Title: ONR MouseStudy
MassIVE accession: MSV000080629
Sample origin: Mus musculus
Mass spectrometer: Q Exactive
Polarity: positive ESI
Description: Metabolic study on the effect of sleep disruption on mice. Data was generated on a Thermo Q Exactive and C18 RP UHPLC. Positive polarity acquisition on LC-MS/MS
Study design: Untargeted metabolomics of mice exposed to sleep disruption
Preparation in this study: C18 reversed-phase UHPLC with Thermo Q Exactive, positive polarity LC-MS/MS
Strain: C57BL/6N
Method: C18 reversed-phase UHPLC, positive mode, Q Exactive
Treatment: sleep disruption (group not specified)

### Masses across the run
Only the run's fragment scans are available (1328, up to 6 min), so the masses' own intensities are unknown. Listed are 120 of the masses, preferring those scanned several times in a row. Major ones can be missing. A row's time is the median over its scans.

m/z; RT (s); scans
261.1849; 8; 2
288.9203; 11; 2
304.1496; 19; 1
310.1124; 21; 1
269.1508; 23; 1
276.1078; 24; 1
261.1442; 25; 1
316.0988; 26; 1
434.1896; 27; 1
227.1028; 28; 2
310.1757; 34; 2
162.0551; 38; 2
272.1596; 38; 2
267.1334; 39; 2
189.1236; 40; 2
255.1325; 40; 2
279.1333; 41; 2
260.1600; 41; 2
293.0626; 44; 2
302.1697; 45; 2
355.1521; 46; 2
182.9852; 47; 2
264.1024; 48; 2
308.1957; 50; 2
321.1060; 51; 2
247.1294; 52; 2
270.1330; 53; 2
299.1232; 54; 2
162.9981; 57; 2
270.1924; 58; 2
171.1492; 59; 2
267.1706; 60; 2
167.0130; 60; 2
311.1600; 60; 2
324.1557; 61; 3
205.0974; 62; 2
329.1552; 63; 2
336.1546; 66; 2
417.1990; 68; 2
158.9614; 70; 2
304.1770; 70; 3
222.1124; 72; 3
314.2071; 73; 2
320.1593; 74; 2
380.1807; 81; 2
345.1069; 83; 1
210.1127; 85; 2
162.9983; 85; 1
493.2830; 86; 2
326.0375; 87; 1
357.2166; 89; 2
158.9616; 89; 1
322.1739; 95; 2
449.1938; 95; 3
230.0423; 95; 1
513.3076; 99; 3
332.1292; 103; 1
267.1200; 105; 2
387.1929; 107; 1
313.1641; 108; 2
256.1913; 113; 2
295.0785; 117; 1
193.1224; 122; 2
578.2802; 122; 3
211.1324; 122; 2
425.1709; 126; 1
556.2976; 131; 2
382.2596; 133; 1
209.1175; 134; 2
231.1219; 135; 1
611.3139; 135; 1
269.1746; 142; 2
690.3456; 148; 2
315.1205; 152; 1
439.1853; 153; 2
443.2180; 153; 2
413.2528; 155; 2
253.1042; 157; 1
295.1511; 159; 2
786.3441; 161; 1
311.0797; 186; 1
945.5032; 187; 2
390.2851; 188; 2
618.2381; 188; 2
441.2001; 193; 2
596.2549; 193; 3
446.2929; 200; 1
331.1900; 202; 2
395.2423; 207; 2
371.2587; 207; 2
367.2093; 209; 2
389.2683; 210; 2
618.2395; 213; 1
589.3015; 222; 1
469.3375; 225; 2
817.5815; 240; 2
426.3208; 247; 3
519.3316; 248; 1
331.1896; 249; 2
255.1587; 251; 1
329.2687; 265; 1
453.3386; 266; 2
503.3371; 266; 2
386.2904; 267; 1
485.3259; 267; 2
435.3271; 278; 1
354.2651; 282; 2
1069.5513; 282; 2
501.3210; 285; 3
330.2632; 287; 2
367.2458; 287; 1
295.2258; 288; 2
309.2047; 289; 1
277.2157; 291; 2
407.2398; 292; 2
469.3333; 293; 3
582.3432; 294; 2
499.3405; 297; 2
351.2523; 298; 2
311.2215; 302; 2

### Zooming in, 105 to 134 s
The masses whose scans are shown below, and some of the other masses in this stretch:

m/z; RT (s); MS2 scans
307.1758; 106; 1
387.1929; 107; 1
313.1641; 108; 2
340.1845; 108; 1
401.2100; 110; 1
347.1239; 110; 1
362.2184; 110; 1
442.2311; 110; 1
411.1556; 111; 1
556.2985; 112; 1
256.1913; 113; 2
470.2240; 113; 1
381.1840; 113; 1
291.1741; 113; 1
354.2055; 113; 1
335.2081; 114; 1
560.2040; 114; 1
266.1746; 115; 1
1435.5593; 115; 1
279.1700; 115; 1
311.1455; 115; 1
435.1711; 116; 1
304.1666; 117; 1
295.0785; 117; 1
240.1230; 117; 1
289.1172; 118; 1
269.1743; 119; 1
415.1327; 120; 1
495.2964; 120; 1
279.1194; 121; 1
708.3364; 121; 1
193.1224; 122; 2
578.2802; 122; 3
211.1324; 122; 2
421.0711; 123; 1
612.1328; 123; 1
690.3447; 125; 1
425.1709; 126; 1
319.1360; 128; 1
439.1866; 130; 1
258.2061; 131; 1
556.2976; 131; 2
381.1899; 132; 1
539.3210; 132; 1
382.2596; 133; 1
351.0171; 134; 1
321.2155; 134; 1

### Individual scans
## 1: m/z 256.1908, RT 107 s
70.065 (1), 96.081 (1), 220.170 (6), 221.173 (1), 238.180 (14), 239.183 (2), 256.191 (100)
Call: Ion C14H26NO3+, likely [M+H]+ of C14H25NO3; structure open.
Fragment ions:
70.065 C4H8N+
96.081 C6H10N+
220.170 C14H22NO+ (loss of 2 H2O)
238.180 C14H24NO2+ (loss of H2O)
256.191 C14H26NO3+ (precursor)

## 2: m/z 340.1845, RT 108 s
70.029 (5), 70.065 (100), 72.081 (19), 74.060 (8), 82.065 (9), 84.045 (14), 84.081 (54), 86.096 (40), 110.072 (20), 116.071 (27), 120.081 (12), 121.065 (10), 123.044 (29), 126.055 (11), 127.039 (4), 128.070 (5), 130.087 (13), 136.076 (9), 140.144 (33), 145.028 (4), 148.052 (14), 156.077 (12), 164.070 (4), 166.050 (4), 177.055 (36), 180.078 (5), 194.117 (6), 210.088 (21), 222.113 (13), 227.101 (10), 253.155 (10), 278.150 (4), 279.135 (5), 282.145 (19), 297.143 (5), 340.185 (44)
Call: Small ions: 140.144 C9H18N+, 120.081 C8H10N+, 116.071 C5H10NO2+, 86.096 C5H12N+, 84.081 C5H10N+, 84.045 C4H6NO+, 82.065 C5H8N+, 74.060 C3H8NO+, 72.081 C4H10N+, 70.065 C4H8N+. No formula scored well. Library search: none.

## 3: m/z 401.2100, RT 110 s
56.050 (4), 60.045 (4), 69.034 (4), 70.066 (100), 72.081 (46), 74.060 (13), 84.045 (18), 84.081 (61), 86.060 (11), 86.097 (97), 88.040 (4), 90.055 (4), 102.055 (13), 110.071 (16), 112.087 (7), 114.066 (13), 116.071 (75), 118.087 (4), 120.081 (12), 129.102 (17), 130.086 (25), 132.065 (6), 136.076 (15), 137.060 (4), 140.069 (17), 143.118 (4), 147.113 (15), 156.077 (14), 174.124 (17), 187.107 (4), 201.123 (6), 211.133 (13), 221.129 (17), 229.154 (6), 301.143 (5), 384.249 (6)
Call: Small ions: 132.065 C5H10NO3+, 120.081 C8H10N+, 116.071 C5H10NO2+, 102.055 C4H8NO2+, 86.097 C5H12N+, 86.060 C4H8NO+, 84.081 C5H10N+, 84.045 C4H6NO+, 74.060 C3H8NO+, 72.081 C4H10N+, 70.066 C4H8N+. No formula scored well. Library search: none.

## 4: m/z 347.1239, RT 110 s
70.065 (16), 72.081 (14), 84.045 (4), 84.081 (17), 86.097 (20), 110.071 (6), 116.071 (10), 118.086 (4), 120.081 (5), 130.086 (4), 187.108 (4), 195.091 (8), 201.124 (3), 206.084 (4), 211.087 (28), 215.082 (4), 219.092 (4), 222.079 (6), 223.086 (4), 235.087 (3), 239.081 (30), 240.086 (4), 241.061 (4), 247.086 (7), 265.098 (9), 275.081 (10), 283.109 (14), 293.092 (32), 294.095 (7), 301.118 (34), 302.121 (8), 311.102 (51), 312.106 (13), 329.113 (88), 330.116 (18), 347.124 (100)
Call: Ion formula probably C17H19N2O6+.
Fragment ions:
70.065 C4H8N+
72.081 C4H10N+
84.045 C4H6NO+
84.081 C5H10N+
86.097 C5H12N+
116.071 C5H10NO2+
118.086 C5H12NO2+
120.081 C8H10N+
130.086 C6H12NO2+
195.091 C13H11N2+
211.087 C13H11N2O+
215.082 C12H11N2O2+
219.092 C15H11N2+
223.086 C14H11N2O+
239.081 C14H11N2O2+
241.061 C13H9N2O3+
247.086 C16H11N2O+
265.098 C16H13N2O2+
275.081 C17H11N2O2+
283.109 C16H15N2O3+ (loss of CH2O2 + H2O)
293.092 C17H13N2O3+ (loss of 3 H2O)
301.118 C16H17N2O4+ (loss of CH2O2)
311.102 C17H15N2O4+ (loss of 2 H2O)
329.113 C17H17N2O5+ (loss of H2O)
347.124 C17H19N2O6+ (precursor)
Candidates for C17H18N2O6 [M+H]+, with the chance of each:
O=C(O)c1cc2c([nH]c3ccccc32)c(C(O)CC(O)C(O)CO)n1 (in silico), p=11%
none of these, p=89%

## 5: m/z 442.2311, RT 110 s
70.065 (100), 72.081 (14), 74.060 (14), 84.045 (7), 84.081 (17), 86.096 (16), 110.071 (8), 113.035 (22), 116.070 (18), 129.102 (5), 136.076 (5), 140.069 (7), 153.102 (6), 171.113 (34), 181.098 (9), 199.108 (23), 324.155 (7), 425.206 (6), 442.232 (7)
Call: Small ions: 116.070 C5H10NO2+, 86.096 C5H12N+, 84.081 C5H10N+, 84.045 C4H6NO+, 74.060 C3H8NO+, 72.081 C4H10N+, 70.065 C4H8N+. Ranked ion formulas (unconfirmed): C24H32N3O5+, score 0.20. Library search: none.

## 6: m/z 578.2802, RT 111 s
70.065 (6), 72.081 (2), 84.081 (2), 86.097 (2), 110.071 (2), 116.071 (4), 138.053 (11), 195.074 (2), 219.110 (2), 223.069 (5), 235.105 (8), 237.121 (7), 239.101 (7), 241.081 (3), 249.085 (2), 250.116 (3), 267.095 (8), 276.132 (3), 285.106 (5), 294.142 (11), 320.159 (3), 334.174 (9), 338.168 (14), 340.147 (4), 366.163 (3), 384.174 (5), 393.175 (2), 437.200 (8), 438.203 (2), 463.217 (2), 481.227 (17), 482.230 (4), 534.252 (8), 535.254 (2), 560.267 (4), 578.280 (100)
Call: Ion C25H41N5NaO9+, likely [M+Na]+ of C25H41N5O9; structure open.
Fragment ions:
70.065 C4H8N+
72.081 C4H10N+
84.081 C5H10N+
86.097 C5H12N+
110.071 C5H8N3+
116.071 C5H10NO2+
138.053 C5H9NNaO2+
195.074 C7H12N2NaO3+
223.069 C8H12N2NaO4+
239.101 C9H16N2NaO4+
560.267 C25H39N5NaO8+ (loss of H2O)
578.280 C25H41N5NaO9+ (precursor)

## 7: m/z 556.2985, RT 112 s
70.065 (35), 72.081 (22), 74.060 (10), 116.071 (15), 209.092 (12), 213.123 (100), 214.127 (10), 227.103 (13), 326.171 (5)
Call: Ion C25H42N5O9+, likely [M+H]+ of C25H41N5O9; structure open.
Fragment ions:
70.065 C4H8N+
72.081 C4H10N+
74.060 C3H8NO+
116.071 C5H10NO2+
209.092 C10H13N2O3+
213.123 C10H17N2O3+
227.103 C10H15N2O4+
326.171 C15H24N3O5+
Candidates for C25H41N5O9 [M+H]+, with the chance of each:
CC(=O)NC(C(=O)NC(C(=O)NC(C(=O)N1CCCC1C(=O)N1CCCC1C(=O)O)C(C)C)C(C)O)C(C)O (in silico), p=20%
none of these, p=80%

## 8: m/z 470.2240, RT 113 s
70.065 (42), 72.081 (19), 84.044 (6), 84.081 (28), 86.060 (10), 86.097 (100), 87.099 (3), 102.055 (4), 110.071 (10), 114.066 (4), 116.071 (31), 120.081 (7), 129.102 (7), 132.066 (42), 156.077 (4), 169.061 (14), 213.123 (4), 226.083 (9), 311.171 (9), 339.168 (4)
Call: Ion C20H32N5O8+, likely [M+H]+ of C20H31N5O8; structure open.
Fragment ions:
70.065 C4H8N+
72.081 C4H10N+
84.044 C4H6NO+
84.081 C5H10N+
86.060 C4H8NO+
86.097 C5H12N+
110.071 C5H8N3+
114.066 C4H8N3O+
116.071 C5H10NO2+
120.081 C8H10N+
129.102 C6H13N2O+
132.066 C5H10NO3+
156.077 C6H10N3O2+
169.061 C7H9N2O3+
226.083 C9H12N3O4+
Candidates for C20H31N5O8 [M+H]+, with the chance of each:
CC(C)CC(NC(=O)CNC(=O)CNC(=O)C1CCC(=O)N1)C(=O)N1CC(O)CC1C(=O)O (in silico), p=14%
none of these, p=86%

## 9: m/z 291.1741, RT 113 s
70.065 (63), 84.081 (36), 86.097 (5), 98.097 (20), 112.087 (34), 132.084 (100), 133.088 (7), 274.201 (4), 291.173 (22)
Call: Ion C13H27N2O3S+, likely [M+H]+ of C13H26N2O3S; structure open. Likely class: Carboxylic acids and derivatives.
Fragment ions:
70.065 C4H8N+
84.081 C5H10N+
86.097 C5H12N+
98.097 C6H12N+
132.084 C6H14NS+
291.173 C13H27N2O3S+ (precursor)

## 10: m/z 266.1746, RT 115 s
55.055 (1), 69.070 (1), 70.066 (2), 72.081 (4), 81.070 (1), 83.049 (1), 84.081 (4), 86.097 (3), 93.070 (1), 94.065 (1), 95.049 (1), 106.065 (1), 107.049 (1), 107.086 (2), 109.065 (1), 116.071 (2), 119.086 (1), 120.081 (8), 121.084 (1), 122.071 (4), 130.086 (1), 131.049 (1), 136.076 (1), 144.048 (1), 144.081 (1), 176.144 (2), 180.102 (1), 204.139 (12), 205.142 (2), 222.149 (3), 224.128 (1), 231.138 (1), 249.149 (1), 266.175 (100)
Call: The ion is C15H24NO3+.
Fragment ions:
55.055 C4H7+
69.070 C5H9+
70.066 C4H8N+
72.081 C4H10N+
81.070 C6H9+
83.049 C5H7O+
84.081 C5H10N+
86.097 C5H12N+
93.070 C7H9+
94.065 C6H8N+
95.049 C6H7O+
106.065 C7H8N+
107.049 C7H7O+
107.086 C8H11+
109.065 C7H9O+
116.071 C5H10NO2+
119.086 C9H11+
120.081 C8H10N+
130.086 C6H12NO2+
131.049 C9H7O+
136.076 C8H10NO+
144.081 C10H10N+
176.144 C12H18N+ (loss of C3H6O3)
180.102 C10H14NO2+ (loss of C5H10O)
204.139 C13H18NO+ (loss of C2H6O2)
222.149 C13H20NO2+ (loss of C2H4O)
224.128 C12H18NO3+ (loss of C3H6)
231.138 C15H19O2+ (loss of H2O + NH3)
249.149 C15H21O3+ (loss of NH3)
266.175 C15H24NO3+ (precursor)

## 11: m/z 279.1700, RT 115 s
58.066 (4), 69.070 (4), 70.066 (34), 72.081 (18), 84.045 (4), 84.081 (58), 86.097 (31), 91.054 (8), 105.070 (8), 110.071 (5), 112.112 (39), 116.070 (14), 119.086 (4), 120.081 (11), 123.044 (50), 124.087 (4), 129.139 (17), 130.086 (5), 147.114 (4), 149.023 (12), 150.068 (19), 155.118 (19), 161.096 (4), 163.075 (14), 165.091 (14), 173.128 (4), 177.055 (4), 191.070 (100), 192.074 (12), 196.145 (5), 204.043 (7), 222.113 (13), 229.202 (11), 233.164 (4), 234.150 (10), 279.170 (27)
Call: Ion formula probably C15H23N2O3+.
Fragment ions:
58.066 C3H8N+
70.066 C4H8N+
72.081 C4H10N+
84.045 C4H6NO+
84.081 C5H10N+
86.097 C5H12N+
91.054 C7H7+
105.070 C8H9+
112.112 C7H14N+
116.070 C5H10NO2+
120.081 C8H10N+
123.044 C7H7O2+
129.139 C7H17N2+
130.086 C6H12NO2+
147.114 C6H15N2O2+
149.023 C8H5O3+
150.068 C9H10O2+•
155.118 C8H15N2O+
163.075 C10H11O2+
165.091 C10H13O2+
173.128 C8H17N2O2+
177.055 C10H9O3+
191.070 C11H11O3+ (loss of C4H12N2)
222.113 C12H16NO3+ (loss of C3H7N)
234.150 C14H20NO2+ (loss of CH3NO)
279.170 C15H23N2O3+ (precursor)

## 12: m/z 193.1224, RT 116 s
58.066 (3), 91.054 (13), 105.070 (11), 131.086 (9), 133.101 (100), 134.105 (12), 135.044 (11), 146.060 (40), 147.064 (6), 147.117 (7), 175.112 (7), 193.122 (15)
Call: The ion is C12H17O2+.
Fragment ions:
91.054 C7H7+
105.070 C8H9+ (loss of C4H8O2)
131.086 C10H11+ (loss of C2H6O2)
133.101 C10H13+ (loss of C2H4O2)
135.044 C8H7O2+ (loss of C4H10)
147.117 C11H15+ (loss of CH2O2)
175.112 C12H15O+ (loss of H2O)
193.122 C12H17O2+ (precursor)

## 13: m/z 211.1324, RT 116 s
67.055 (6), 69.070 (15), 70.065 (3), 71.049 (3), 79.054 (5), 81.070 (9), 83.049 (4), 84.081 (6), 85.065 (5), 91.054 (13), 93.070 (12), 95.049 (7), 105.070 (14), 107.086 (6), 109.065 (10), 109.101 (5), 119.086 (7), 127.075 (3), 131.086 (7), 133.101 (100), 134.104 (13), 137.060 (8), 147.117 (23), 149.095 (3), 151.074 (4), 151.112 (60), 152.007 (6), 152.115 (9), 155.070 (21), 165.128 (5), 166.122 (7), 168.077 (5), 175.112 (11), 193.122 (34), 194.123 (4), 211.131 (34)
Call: Jasmonic acid, C12H18O3, [M+H]+, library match (level 2). SMILES CCC=CCC1C(=O)CCC1CC(=O)O. Belongs to Fatty Acyls.
Fragment ions:
67.055 C5H7+
69.070 C5H9+ (piece *CC=CCC)
71.049 C4H7O+
79.054 C6H7+
81.070 C6H9+
83.049 C5H7O+
85.065 C5H9O+
91.054 C7H7+
93.070 C7H9+
95.049 C6H7O+
105.070 C8H9+
107.086 C8H11+
109.065 C7H9O+
109.101 C8H13+
119.086 C9H11+ (loss of C3H8O3)
127.075 C7H11O2+ (loss of C5H8O)
131.086 C10H11+
133.101 C10H13+ (loss of C2H6O3)
137.060 C8H9O2+ (loss of C4H10O)
147.117 C11H15+ (loss of CH2O2 + H2O)
149.095 C10H13O+ (loss of C2H6O2)
151.074 C9H11O2+ (loss of C3H8O)
151.112 C10H15O+ (piece *C1CCC(=O)C1CC=CCC)
155.070 C8H11O3+ (piece *CC1C(=O)CCC1CC(=O)O)
165.128 C11H17O+ (loss of CH2O2)
175.112 C12H15O+ (loss of 2 H2O)
193.122 C12H17O2+ (loss of H2O)
211.131 C12H19O3+ (precursor)

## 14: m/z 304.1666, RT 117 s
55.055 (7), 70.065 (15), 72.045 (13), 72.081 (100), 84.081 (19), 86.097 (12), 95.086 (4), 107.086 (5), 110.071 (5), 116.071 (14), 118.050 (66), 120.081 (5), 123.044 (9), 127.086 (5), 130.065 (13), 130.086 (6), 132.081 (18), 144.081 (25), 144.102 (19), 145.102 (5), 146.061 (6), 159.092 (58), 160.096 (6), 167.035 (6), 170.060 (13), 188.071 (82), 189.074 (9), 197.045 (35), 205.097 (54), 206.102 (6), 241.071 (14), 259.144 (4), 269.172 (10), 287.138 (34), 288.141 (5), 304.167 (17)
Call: [M+H]+ of C16H21N3O3. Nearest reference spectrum Val-trp, c12ccccc1[nH]cc2CC(NC(=O)C(N)C(C)C)C(=O)O; the fit is partial, so an isomer is as likely.
Fragment ions:
55.055 C4H7+
70.065 C4H8N+
72.081 C4H10N+
84.081 C5H10N+
86.097 C5H12N+
110.071 C5H8N3+
116.071 C5H10NO2+
120.081 C8H10N+
127.086 C6H11N2O+
130.065 C9H8N+
130.086 C6H12NO2+
132.081 C9H10N+
144.081 C10H10N+
144.102 C7H14NO2+
146.061 C9H8NO+
159.092 C10H11N2+
170.060 C11H8NO+
188.071 C11H10NO2+
205.097 C11H13N2O2+ (loss of C5H9NO)
287.138 C16H19N2O3+ (loss of NH3)
304.167 C16H22N3O3+ (precursor)

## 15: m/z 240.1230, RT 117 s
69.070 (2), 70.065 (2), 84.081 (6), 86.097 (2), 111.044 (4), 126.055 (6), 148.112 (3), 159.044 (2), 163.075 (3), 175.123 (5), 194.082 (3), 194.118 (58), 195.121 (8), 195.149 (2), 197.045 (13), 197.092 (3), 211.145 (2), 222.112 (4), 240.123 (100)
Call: Ion C12H18NO4+, likely [M+H]+ of C12H17NO4; structure open. Likely class: Carboxylic acids and derivatives.
Fragment ions:
84.081 C5H10N+
111.044 C6H7O2+
126.055 C6H8NO2+
148.112 C10H14N+ (loss of C2H4O4)
159.044 C10H7O2+
163.075 C10H11O2+ (loss of C2H7NO2)
194.082 C10H12NO3+ (loss of C2H6O)
194.118 C11H16NO2+ (loss of CH2O2)
222.112 C12H16NO3+ (loss of H2O)
240.123 C12H18NO4+ (precursor)

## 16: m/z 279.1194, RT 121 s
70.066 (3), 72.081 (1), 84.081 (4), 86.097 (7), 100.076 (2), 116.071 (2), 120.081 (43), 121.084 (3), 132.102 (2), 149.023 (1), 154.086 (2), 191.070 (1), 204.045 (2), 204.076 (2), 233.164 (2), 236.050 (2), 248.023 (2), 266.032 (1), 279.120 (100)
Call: Small ions: 86.097 C5H12N+, 84.081 C5H10N+, 70.066 C4H8N+. No formula scored well. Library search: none.

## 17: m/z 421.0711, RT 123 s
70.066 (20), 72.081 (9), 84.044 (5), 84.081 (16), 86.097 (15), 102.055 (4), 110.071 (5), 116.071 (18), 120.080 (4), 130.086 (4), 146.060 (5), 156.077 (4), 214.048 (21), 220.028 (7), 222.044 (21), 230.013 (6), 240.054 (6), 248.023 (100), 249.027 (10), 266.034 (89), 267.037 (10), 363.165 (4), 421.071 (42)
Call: Small ions: 116.071 C5H10NO2+, 86.097 C5H12N+, 84.081 C5H10N+, 84.044 C4H6NO+, 72.081 C4H10N+, 70.066 C4H8N+. Ranked ion formulas (unconfirmed): C18H17N2O8S+, score 0.11. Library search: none.

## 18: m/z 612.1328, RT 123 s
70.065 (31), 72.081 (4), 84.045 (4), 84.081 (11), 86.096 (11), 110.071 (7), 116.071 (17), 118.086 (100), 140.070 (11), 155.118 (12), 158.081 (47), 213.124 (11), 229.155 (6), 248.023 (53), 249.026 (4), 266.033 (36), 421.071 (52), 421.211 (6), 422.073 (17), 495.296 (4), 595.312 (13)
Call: Small ions: 118.086 C5H12NO2+, 116.071 C5H10NO2+, 86.096 C5H12N+, 84.081 C5H10N+, 70.065 C4H8N+. No formula scored well. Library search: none.

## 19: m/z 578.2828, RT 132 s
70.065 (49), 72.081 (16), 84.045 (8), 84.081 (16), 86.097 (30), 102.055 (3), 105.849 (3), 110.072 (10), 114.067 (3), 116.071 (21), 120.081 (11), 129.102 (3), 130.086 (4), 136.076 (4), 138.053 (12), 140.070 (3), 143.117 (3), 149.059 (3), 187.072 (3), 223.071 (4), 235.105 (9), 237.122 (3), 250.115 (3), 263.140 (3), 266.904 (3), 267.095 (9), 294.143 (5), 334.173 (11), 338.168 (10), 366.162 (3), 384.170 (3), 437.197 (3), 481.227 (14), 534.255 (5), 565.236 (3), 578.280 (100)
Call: Ion C25H41N5NaO9+, likely [M+Na]+ of C25H41N5O9; structure open. A better scan would help confirm this.
Fragment ions:
70.065 C4H8N+
72.081 C4H10N+
84.045 C4H6NO+
84.081 C5H10N+
86.097 C5H12N+
102.055 C4H8NO2+
110.072 C5H8N3+
114.067 C4H8N3O+
116.071 C5H10NO2+
120.081 C8H10N+
129.102 C6H13N2O+
130.086 C6H12NO2+
136.076 C8H10NO+
138.053 C5H9NNaO2+
140.070 C7H10NO2+
143.117 C7H15N2O+
149.059 C9H9O2+
578.280 C25H41N5NaO9+ (precursor)

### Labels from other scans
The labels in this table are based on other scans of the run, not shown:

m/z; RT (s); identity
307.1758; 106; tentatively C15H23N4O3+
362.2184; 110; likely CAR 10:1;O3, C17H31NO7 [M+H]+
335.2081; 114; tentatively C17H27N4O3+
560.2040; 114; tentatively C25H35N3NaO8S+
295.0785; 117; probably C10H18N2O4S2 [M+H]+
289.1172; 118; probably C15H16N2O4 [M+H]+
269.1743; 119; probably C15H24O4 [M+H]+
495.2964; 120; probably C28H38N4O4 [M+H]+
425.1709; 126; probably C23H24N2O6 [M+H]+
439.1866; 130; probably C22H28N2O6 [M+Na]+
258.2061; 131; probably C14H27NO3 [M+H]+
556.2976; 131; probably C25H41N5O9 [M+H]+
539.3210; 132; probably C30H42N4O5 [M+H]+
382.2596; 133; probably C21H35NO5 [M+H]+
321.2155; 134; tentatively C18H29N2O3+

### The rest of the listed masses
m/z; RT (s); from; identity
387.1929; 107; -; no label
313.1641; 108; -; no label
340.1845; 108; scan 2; no label
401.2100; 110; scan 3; no label
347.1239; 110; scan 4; tentatively C17H19N2O6+
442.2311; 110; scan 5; no label
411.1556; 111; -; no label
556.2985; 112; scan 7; probably C25H41N5O9 [M+H]+
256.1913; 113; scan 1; probably C14H25NO3 [M+H]+
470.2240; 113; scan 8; probably C20H31N5O8 [M+H]+
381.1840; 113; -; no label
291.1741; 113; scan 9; probably C13H26N2O3S [M+H]+
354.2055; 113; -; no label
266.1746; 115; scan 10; C15H24NO3+
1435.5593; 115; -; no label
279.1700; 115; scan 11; tentatively C15H23N2O3+
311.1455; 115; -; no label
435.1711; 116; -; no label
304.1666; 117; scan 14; tentatively Val-trp or an isomer, C16H21N3O3 [M+H]+
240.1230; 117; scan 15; probably C12H17NO4 [M+H]+
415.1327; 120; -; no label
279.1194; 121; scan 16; no label
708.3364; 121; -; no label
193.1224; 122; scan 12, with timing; probably [M+H-H2O]+ of the molecule that gives 211.1324 (putatively Jasmonic acid)
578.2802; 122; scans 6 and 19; probably C25H41N5O9 [M+Na]+
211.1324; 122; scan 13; putatively Jasmonic acid, C12H18O3 [M+H]+
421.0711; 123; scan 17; no label
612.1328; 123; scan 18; no label
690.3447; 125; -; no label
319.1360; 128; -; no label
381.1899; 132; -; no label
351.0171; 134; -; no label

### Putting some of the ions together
- At 122 s, 2 masses probably come from one molecule, putatively Jasmonic acid (C12H18O3): 211.1324 [M+H]+ and 193.1224 [M+H-H2O]+.